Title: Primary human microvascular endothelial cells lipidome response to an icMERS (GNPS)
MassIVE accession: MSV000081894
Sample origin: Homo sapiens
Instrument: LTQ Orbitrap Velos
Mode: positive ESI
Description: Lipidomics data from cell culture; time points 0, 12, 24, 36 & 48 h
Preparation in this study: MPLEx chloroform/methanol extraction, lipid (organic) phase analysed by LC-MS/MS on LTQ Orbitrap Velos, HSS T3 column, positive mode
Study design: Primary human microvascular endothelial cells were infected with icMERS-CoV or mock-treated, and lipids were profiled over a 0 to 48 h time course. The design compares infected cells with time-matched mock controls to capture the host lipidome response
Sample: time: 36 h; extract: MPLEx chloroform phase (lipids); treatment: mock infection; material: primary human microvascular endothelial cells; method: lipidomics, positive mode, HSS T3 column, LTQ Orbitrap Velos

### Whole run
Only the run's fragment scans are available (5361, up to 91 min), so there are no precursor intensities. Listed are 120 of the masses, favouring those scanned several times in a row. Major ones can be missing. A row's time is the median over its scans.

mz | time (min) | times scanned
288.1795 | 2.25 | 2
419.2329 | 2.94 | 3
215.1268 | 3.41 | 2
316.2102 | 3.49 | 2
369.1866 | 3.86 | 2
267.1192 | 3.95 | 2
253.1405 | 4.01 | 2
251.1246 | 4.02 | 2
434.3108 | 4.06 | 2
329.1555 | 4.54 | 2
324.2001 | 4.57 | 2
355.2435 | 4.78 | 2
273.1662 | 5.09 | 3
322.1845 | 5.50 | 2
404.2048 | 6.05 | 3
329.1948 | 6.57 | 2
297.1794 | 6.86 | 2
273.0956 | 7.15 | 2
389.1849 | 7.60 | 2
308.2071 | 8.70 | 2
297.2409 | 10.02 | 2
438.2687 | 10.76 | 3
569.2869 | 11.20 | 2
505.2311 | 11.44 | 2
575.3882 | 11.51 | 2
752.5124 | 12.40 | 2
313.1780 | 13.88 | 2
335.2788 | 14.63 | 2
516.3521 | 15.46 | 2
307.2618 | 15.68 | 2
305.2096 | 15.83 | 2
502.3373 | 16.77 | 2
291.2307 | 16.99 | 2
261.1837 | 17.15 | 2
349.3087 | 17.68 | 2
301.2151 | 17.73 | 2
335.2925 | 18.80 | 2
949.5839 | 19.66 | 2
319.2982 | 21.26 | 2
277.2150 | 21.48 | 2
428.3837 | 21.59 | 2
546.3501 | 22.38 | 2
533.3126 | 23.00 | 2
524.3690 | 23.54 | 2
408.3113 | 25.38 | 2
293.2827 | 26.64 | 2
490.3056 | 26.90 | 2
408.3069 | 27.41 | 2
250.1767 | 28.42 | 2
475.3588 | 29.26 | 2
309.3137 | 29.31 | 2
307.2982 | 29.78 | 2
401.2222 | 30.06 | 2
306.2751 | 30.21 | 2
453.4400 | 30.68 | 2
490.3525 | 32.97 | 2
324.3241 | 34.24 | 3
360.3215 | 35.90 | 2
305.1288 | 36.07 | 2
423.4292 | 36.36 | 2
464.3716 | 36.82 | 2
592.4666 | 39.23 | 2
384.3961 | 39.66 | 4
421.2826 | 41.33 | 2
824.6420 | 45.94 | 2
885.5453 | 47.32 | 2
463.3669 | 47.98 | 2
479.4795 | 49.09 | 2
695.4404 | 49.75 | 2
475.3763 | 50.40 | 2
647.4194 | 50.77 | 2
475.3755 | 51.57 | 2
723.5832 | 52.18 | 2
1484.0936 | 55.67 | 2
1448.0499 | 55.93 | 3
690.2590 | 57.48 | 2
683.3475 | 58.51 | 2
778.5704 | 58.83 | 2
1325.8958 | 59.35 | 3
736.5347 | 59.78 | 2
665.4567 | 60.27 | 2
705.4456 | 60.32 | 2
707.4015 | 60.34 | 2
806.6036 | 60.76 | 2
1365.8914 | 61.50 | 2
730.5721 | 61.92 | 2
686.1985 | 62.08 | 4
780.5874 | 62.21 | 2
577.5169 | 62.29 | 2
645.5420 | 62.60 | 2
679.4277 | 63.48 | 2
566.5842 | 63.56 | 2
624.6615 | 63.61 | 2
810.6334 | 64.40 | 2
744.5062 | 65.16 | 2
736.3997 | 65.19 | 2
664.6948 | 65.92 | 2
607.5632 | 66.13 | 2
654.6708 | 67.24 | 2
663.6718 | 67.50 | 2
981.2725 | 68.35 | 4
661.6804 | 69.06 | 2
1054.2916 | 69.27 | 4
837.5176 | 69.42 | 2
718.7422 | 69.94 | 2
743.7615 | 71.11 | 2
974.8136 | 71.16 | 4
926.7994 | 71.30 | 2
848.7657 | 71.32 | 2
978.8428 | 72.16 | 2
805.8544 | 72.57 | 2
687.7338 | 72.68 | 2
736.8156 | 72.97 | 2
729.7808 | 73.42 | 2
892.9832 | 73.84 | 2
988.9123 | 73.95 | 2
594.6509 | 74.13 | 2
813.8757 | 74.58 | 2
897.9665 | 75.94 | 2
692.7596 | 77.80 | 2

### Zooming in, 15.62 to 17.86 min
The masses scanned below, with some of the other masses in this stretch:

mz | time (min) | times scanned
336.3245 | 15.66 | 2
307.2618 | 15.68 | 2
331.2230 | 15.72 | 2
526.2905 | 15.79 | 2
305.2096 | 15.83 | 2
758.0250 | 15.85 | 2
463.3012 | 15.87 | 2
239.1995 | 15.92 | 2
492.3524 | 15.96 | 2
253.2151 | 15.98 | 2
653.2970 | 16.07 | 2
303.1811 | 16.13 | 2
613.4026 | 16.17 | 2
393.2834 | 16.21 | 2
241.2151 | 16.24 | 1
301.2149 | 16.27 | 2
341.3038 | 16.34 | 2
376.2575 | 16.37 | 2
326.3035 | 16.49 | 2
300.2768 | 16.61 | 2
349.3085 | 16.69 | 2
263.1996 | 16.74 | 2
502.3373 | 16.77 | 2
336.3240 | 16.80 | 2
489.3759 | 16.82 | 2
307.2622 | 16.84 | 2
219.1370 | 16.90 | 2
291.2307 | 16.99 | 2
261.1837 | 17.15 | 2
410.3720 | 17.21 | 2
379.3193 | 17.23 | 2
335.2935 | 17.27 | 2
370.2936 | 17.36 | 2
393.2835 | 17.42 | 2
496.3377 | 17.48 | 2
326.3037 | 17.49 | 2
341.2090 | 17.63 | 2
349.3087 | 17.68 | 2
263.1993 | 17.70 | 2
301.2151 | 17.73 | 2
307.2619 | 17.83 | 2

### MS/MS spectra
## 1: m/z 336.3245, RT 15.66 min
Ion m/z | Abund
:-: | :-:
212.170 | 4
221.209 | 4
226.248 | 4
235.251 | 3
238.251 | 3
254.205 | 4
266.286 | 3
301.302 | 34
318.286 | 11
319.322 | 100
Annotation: Ion formula probably C22H42NO+. (p = 0.53)

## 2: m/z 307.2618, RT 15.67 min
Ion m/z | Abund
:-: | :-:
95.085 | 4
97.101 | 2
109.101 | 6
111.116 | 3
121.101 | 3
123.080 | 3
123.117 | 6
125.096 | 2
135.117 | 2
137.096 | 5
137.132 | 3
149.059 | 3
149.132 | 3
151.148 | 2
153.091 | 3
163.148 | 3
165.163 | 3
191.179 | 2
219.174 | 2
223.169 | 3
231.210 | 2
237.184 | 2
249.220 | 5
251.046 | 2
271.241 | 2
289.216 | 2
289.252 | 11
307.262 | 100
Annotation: Ion formula C20H35O2+; adduct and structure open. (p = 1.00).
Peak assignments: 95.085 C7H11+; 97.101 C7H13+; 109.101 C8H13+; 111.116 C8H15+; 121.101 C9H13+; 123.080 C8H11O+; 123.117 C9H15+; 125.096 C8H13O+; 135.117 C10H15+; 137.096 C9H13O+; 137.132 C10H17+; 149.132 C11H17+; 151.148 C11H19+; 153.091 C9H13O2+; 163.148 C12H19+; 165.163 C12H21+; 191.179 C14H23+; 219.174 C15H23O+ (C5H12O lost); 223.169 C14H23O2+ (C6H12 lost); 231.210 C17H27+ (C3H8O2 lost); 237.184 C15H25O2+ (C5H10 lost); 249.220 C17H29O+ (C3H6O lost); 271.241 C20H31+ (2 H2O lost); 289.252 C20H33O+ (H2O lost); 307.262 C20H35O2+ precursor

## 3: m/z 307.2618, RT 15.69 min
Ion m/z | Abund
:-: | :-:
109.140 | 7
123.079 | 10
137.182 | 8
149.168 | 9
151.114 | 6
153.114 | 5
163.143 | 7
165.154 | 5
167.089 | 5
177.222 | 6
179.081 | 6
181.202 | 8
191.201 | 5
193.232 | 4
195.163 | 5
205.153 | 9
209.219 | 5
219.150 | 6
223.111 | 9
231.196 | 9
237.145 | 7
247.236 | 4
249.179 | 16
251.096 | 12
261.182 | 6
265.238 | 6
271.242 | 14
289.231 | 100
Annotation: Ion formula probably C20H35O2+. Some main peaks are unassigned, so the spectrum may be mixed.

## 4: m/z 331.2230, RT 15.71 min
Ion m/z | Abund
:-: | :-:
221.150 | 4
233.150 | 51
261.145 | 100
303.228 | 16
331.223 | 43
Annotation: Mass differences fit CO to 303.228. Ranked ion formulas (unconfirmed): C19H32NaO3+, score 0.43.

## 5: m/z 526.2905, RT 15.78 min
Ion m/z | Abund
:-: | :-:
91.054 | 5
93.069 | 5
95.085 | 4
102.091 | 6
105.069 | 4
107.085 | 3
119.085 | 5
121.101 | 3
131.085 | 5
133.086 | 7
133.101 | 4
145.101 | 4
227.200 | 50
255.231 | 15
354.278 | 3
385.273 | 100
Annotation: LPE 22:6, C27H44NO7P, [M+H]+; lysophosphatidylethanolamine by its class-specific fragments.
Peak assignments: 91.054 C7H7+; 93.069 C7H9+; 95.085 C7H11+; 102.091 C5H12NO+; 119.085 C9H11+; 131.085 C10H11+; 133.101 C10H13+; 227.200 C14H27O2+; 255.231 C16H31O2+; 385.273 C25H37O3+

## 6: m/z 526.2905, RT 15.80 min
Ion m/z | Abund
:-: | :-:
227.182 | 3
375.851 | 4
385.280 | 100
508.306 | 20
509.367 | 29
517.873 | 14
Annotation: Ion formula probably C27H45NO7P+.

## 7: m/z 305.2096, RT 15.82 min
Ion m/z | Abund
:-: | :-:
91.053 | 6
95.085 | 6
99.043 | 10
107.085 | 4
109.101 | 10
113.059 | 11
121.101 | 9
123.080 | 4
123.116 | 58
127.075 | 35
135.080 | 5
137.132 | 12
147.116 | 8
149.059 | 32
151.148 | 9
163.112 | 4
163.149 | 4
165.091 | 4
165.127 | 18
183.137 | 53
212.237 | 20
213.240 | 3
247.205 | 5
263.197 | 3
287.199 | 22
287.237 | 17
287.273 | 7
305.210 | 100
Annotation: Ion formula C19H29O3+; adduct and structure open. (p = 0.98).
Peak assignments: 91.053 C7H7+; 95.085 C7H11+; 99.043 C5H7O2+; 107.085 C8H11+; 109.101 C8H13+; 113.059 C6H9O2+; 121.101 C9H13+; 123.080 C8H11O+; 123.116 C9H15+; 127.075 C7H11O2+; 135.080 C9H11O+; 137.132 C10H17+; 147.116 C11H15+; 149.059 C9H9O2+; 151.148 C11H19+; 163.112 C11H15O+; 165.091 C10H13O2+; 165.127 C11H17O+; 183.137 C11H19O2+; 247.205 C17H27O+ (C2H2O2 lost); 287.199 C19H27O2+ (H2O lost); 305.210 C19H29O3+ precursor

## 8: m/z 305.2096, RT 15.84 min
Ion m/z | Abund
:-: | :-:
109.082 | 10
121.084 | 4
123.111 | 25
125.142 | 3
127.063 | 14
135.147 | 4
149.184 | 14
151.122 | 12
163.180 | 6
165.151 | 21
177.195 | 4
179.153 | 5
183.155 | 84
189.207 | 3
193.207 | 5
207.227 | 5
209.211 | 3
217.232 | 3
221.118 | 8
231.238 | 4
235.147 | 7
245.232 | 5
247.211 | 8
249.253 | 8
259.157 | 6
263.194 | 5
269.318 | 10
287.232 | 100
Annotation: Ion formula C19H29O3+; adduct and structure open. This scan alone may not settle the call. Some main peaks are unassigned, so the spectrum may be mixed.

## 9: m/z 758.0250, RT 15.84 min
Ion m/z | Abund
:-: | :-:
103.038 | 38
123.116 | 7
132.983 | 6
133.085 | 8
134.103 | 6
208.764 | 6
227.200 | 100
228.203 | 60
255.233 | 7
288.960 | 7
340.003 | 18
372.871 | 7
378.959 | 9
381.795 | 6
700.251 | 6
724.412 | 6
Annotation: By mass alone: 133.085 C6H13O3+, 123.116 C9H15+, 103.038 C4H7O3+.

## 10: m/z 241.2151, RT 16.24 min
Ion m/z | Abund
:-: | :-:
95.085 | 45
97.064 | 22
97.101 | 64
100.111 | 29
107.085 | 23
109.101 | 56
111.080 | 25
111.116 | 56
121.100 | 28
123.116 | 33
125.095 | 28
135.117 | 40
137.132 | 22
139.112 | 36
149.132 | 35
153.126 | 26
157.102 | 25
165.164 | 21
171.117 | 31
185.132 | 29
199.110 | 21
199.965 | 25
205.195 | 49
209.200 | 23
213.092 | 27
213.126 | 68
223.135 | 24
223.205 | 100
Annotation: Likely formula C15H28O2 ([M+H]+, ion C15H29O2+). (p = 0.96).
Peak assignments: 95.085 C7H11+; 97.064 C6H9O+; 97.101 C7H13+; 107.085 C8H11+; 109.101 C8H13+; 111.080 C7H11O+; 111.116 C8H15+; 121.100 C9H13+; 123.116 C9H15+; 125.095 C8H13O+; 137.132 C10H17+; 139.112 C9H15O+; 153.126 C10H17O+ (C5H12O lost); 165.164 C12H21+ (C3H8O2 lost); 205.195 C15H25+ (2 H2O lost); 223.205 C15H27O+ (H2O lost)

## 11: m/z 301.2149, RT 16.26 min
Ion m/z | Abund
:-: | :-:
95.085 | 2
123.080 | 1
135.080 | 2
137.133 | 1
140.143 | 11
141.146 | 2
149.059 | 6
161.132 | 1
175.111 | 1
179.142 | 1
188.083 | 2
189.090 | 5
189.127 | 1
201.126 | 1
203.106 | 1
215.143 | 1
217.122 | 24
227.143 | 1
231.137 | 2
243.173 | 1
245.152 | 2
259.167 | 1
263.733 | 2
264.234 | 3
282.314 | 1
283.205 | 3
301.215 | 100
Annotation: Likely formula C20H28O2 ([M+H]+, ion C20H29O2+). (p = 0.92).
Peak assignments: 95.085 C7H11+; 135.080 C9H11O+; 149.059 C9H9O2+; 179.142 C12H19O+; 189.090 C12H13O2+; 201.126 C14H17O+; 203.106 C13H15O2+ (C7H14 lost); 217.122 C14H17O2+ (C6H12 lost); 227.143 C16H19O+ (C4H10O lost); 231.137 C15H19O2+ (C5H10 lost); 243.173 C17H23O+ (C3H6O lost); 245.152 C16H21O2+ (C4H8 lost); 283.205 C20H27O+ (H2O lost); 301.215 C20H29O2+ precursor

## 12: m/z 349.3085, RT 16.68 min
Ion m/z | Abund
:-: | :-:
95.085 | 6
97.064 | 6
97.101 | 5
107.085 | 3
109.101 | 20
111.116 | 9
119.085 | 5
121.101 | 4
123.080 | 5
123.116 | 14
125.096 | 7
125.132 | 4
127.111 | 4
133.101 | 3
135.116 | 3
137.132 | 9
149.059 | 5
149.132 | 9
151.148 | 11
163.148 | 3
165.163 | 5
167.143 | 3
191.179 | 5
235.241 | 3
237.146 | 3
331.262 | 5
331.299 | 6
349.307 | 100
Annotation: Ion formula C23H41O2+; adduct and structure open. (p = 0.97).
Peak assignments: 95.085 C7H11+; 97.064 C6H9O+; 97.101 C7H13+; 107.085 C8H11+; 109.101 C8H13+; 111.116 C8H15+; 119.085 C9H11+; 121.101 C9H13+; 123.080 C8H11O+; 123.116 C9H15+; 125.096 C8H13O+; 125.132 C9H17+; 127.111 C8H15O+; 133.101 C10H13+; 135.116 C10H15+; 137.132 C10H17+; 149.132 C11H17+; 151.148 C11H19+; 163.148 C12H19+; 165.163 C12H21+; 167.143 C11H19O+; 191.179 C14H23+; 235.241 C17H31+; 331.299 C23H39O+ (H2O lost); 349.307 C23H41O2+ precursor

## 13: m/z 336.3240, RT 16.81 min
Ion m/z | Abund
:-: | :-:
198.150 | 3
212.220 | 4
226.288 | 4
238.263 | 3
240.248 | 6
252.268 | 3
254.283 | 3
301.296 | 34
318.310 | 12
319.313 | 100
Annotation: Ion formula C22H42NO+; adduct and structure open. This scan alone may not settle the call. Some main peaks are unassigned, so the spectrum may be mixed.

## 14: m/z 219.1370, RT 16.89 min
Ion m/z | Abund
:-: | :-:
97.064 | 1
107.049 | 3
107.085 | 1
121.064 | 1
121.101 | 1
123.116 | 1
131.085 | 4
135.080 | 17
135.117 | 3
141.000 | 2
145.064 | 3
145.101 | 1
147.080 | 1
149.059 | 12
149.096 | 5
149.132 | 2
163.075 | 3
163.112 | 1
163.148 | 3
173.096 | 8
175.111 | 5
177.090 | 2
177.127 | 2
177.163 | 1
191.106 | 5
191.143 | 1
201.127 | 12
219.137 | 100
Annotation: Ion formula C14H19O2+; adduct and structure open. (p = 0.99).
Peak assignments: 97.064 C6H9O+; 107.049 C7H7O+; 107.085 C8H11+; 121.064 C8H9O+ (C6H10O lost); 121.101 C9H13+ (C5H6O2 lost); 123.116 C9H15+ (C5H4O2 lost); 131.085 C10H11+ (C4H8O2 lost); 135.080 C9H11O+ (C5H8O lost); 135.117 C10H15+ (C4H4O2 lost); 145.064 C10H9O+ (C4H10O lost); 145.101 C11H13+ (C3H6O2 lost); 147.080 C10H11O+ (C4H8O lost); 149.059 C9H9O2+ (C5H10 lost); 149.096 C10H13O+ (C4H6O lost); 149.132 C11H17+ (C3H2O2 lost); 163.075 C10H11O2+ (C4H8 lost); 163.112 C11H15O+ (C3H4O lost); 163.148 C12H19+ (C2O2 lost); 173.096 C12H13O+ (C2H6O lost); 175.111 C12H15O+ (C2H4O lost); 177.090 C11H13O2+ (C3H6 lost); 177.127 C12H17O+ (C2H2O lost); 191.106 C12H15O2+ (C2H4 lost); 191.143 C13H19O+ (CO lost); 201.127 C14H17O+ (H2O lost); 219.137 C14H19O2+ precursor

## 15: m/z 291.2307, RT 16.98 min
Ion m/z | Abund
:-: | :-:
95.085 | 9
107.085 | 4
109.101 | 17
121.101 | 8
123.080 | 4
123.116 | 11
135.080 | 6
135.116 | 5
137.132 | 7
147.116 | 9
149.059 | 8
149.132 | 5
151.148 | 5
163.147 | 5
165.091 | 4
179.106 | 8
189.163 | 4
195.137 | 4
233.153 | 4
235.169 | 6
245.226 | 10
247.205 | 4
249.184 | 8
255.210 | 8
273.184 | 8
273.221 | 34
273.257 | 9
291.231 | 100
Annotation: Ion formula C19H31O2+; adduct and structure open. (p = 1.00).
Peak assignments: 95.085 C7H11+; 107.085 C8H11+; 109.101 C8H13+; 121.101 C9H13+; 123.080 C8H11O+; 123.116 C9H15+; 135.080 C9H11O+; 135.116 C10H15+; 137.132 C10H17+; 147.116 C11H15+; 149.059 C9H9O2+; 149.132 C11H17+; 151.148 C11H19+; 163.147 C12H19+; 165.091 C10H13O2+; 179.106 C11H15O2+; 189.163 C14H21+; 195.137 C12H19O2+ (C7H12 lost); 233.153 C15H21O2+ (C4H10 lost); 235.169 C15H23O2+ (C4H8 lost); 245.226 C18H29+ (CH2O2 lost); 247.205 C17H27O+ (C2H4O lost); 249.184 C16H25O2+ (C3H6 lost); 255.210 C19H27+ (2 H2O lost); 273.221 C19H29O+ (H2O lost); 291.231 C19H31O2+ precursor

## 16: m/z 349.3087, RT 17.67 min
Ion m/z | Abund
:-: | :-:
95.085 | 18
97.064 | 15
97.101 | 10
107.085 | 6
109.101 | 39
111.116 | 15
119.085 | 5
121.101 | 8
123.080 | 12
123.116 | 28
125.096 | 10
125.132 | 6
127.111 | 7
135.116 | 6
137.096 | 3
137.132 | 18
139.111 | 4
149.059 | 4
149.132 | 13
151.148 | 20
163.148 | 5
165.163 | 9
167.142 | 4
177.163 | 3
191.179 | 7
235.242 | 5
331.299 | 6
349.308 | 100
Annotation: Ion formula C23H41O2+; adduct and structure open. (p = 0.97).
Peak assignments: 95.085 C7H11+; 97.064 C6H9O+; 97.101 C7H13+; 107.085 C8H11+; 109.101 C8H13+; 111.116 C8H15+; 119.085 C9H11+; 121.101 C9H13+; 123.080 C8H11O+; 123.116 C9H15+; 125.096 C8H13O+; 125.132 C9H17+; 127.111 C8H15O+; 135.116 C10H15+; 137.096 C9H13O+; 137.132 C10H17+; 139.111 C9H15O+; 149.132 C11H17+; 151.148 C11H19+; 163.148 C12H19+; 165.163 C12H21+; 167.142 C11H19O+; 177.163 C13H21+; 191.179 C14H23+; 235.242 C17H31+; 331.299 C23H39O+ (H2O lost); 349.308 C23H41O2+ precursor

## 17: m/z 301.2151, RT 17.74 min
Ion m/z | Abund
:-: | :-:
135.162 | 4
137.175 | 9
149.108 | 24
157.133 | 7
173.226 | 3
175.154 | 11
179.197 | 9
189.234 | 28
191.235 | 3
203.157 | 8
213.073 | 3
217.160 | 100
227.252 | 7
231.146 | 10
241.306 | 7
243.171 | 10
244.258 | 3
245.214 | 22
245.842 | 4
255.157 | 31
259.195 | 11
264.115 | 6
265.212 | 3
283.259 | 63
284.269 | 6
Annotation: Ion formula C20H29O2+; adduct and structure open. This scan alone may not settle the call.

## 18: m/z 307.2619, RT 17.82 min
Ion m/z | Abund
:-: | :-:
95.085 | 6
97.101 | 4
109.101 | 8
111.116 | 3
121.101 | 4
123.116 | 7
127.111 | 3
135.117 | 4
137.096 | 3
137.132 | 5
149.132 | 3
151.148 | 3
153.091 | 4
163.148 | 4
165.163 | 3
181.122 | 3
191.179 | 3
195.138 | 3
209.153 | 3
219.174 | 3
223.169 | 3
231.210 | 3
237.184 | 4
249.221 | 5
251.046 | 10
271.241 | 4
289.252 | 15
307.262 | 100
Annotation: Ion formula C20H35O2+; adduct and structure open. (p = 1.00).
Peak assignments: 95.085 C7H11+; 97.101 C7H13+; 109.101 C8H13+; 111.116 C8H15+; 121.101 C9H13+; 123.116 C9H15+; 127.111 C8H15O+; 135.117 C10H15+; 137.096 C9H13O+; 137.132 C10H17+; 149.132 C11H17+; 151.148 C11H19+; 153.091 C9H13O2+; 163.148 C12H19+; 165.163 C12H21+; 181.122 C11H17O2+; 191.179 C14H23+; 195.138 C12H19O2+; 209.153 C13H21O2+ (C7H14 lost); 219.174 C15H23O+ (C5H12O lost); 223.169 C14H23O2+ (C6H12 lost); 231.210 C17H27+ (C3H8O2 lost); 237.184 C15H25O2+ (C5H10 lost); 249.221 C17H29O+ (C3H6O lost); 271.241 C20H31+ (2 H2O lost); 289.252 C20H33O+ (H2O lost); 307.262 C20H35O2+ precursor

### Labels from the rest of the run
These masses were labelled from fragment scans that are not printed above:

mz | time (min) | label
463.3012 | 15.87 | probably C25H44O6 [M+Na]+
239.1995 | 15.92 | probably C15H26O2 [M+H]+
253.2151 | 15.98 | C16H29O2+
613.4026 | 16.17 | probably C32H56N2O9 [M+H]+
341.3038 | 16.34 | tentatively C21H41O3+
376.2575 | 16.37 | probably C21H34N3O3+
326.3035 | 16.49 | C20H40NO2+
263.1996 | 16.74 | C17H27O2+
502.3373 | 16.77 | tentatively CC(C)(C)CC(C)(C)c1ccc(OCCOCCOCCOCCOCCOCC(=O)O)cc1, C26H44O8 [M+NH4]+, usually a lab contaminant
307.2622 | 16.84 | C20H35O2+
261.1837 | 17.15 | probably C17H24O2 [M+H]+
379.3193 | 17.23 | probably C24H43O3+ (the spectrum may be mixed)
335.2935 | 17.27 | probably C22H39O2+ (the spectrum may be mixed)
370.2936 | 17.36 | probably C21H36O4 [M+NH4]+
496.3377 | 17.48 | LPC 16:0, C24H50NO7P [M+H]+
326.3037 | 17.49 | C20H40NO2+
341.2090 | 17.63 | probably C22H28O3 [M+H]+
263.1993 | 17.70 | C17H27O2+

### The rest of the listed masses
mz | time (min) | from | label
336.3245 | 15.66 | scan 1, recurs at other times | tentatively C22H42NO+ (perhaps background, or a peak's tail)
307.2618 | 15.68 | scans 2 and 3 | C20H35O2+
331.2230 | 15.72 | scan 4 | unassigned
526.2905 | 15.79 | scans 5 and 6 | LPE 22:6, C27H44NO7P [M+H]+
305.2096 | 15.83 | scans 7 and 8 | C19H29O3+
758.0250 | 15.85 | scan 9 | unassigned
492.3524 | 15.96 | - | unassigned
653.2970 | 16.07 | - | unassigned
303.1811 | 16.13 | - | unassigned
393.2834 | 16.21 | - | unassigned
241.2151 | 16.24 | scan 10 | probably C15H28O2 [M+H]+
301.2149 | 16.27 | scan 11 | probably C20H28O2 [M+H]+
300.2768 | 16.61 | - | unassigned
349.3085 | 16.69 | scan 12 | C23H41O2+
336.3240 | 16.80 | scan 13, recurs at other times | probably C22H42NO+ (the spectrum may be mixed) (perhaps background, or a peak's tail)
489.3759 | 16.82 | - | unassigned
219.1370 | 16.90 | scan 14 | C14H19O2+
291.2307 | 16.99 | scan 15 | C19H31O2+
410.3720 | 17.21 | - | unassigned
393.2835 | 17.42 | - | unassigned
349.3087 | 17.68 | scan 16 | C23H41O2+
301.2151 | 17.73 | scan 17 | probably C20H29O2+
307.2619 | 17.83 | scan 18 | C20H35O2+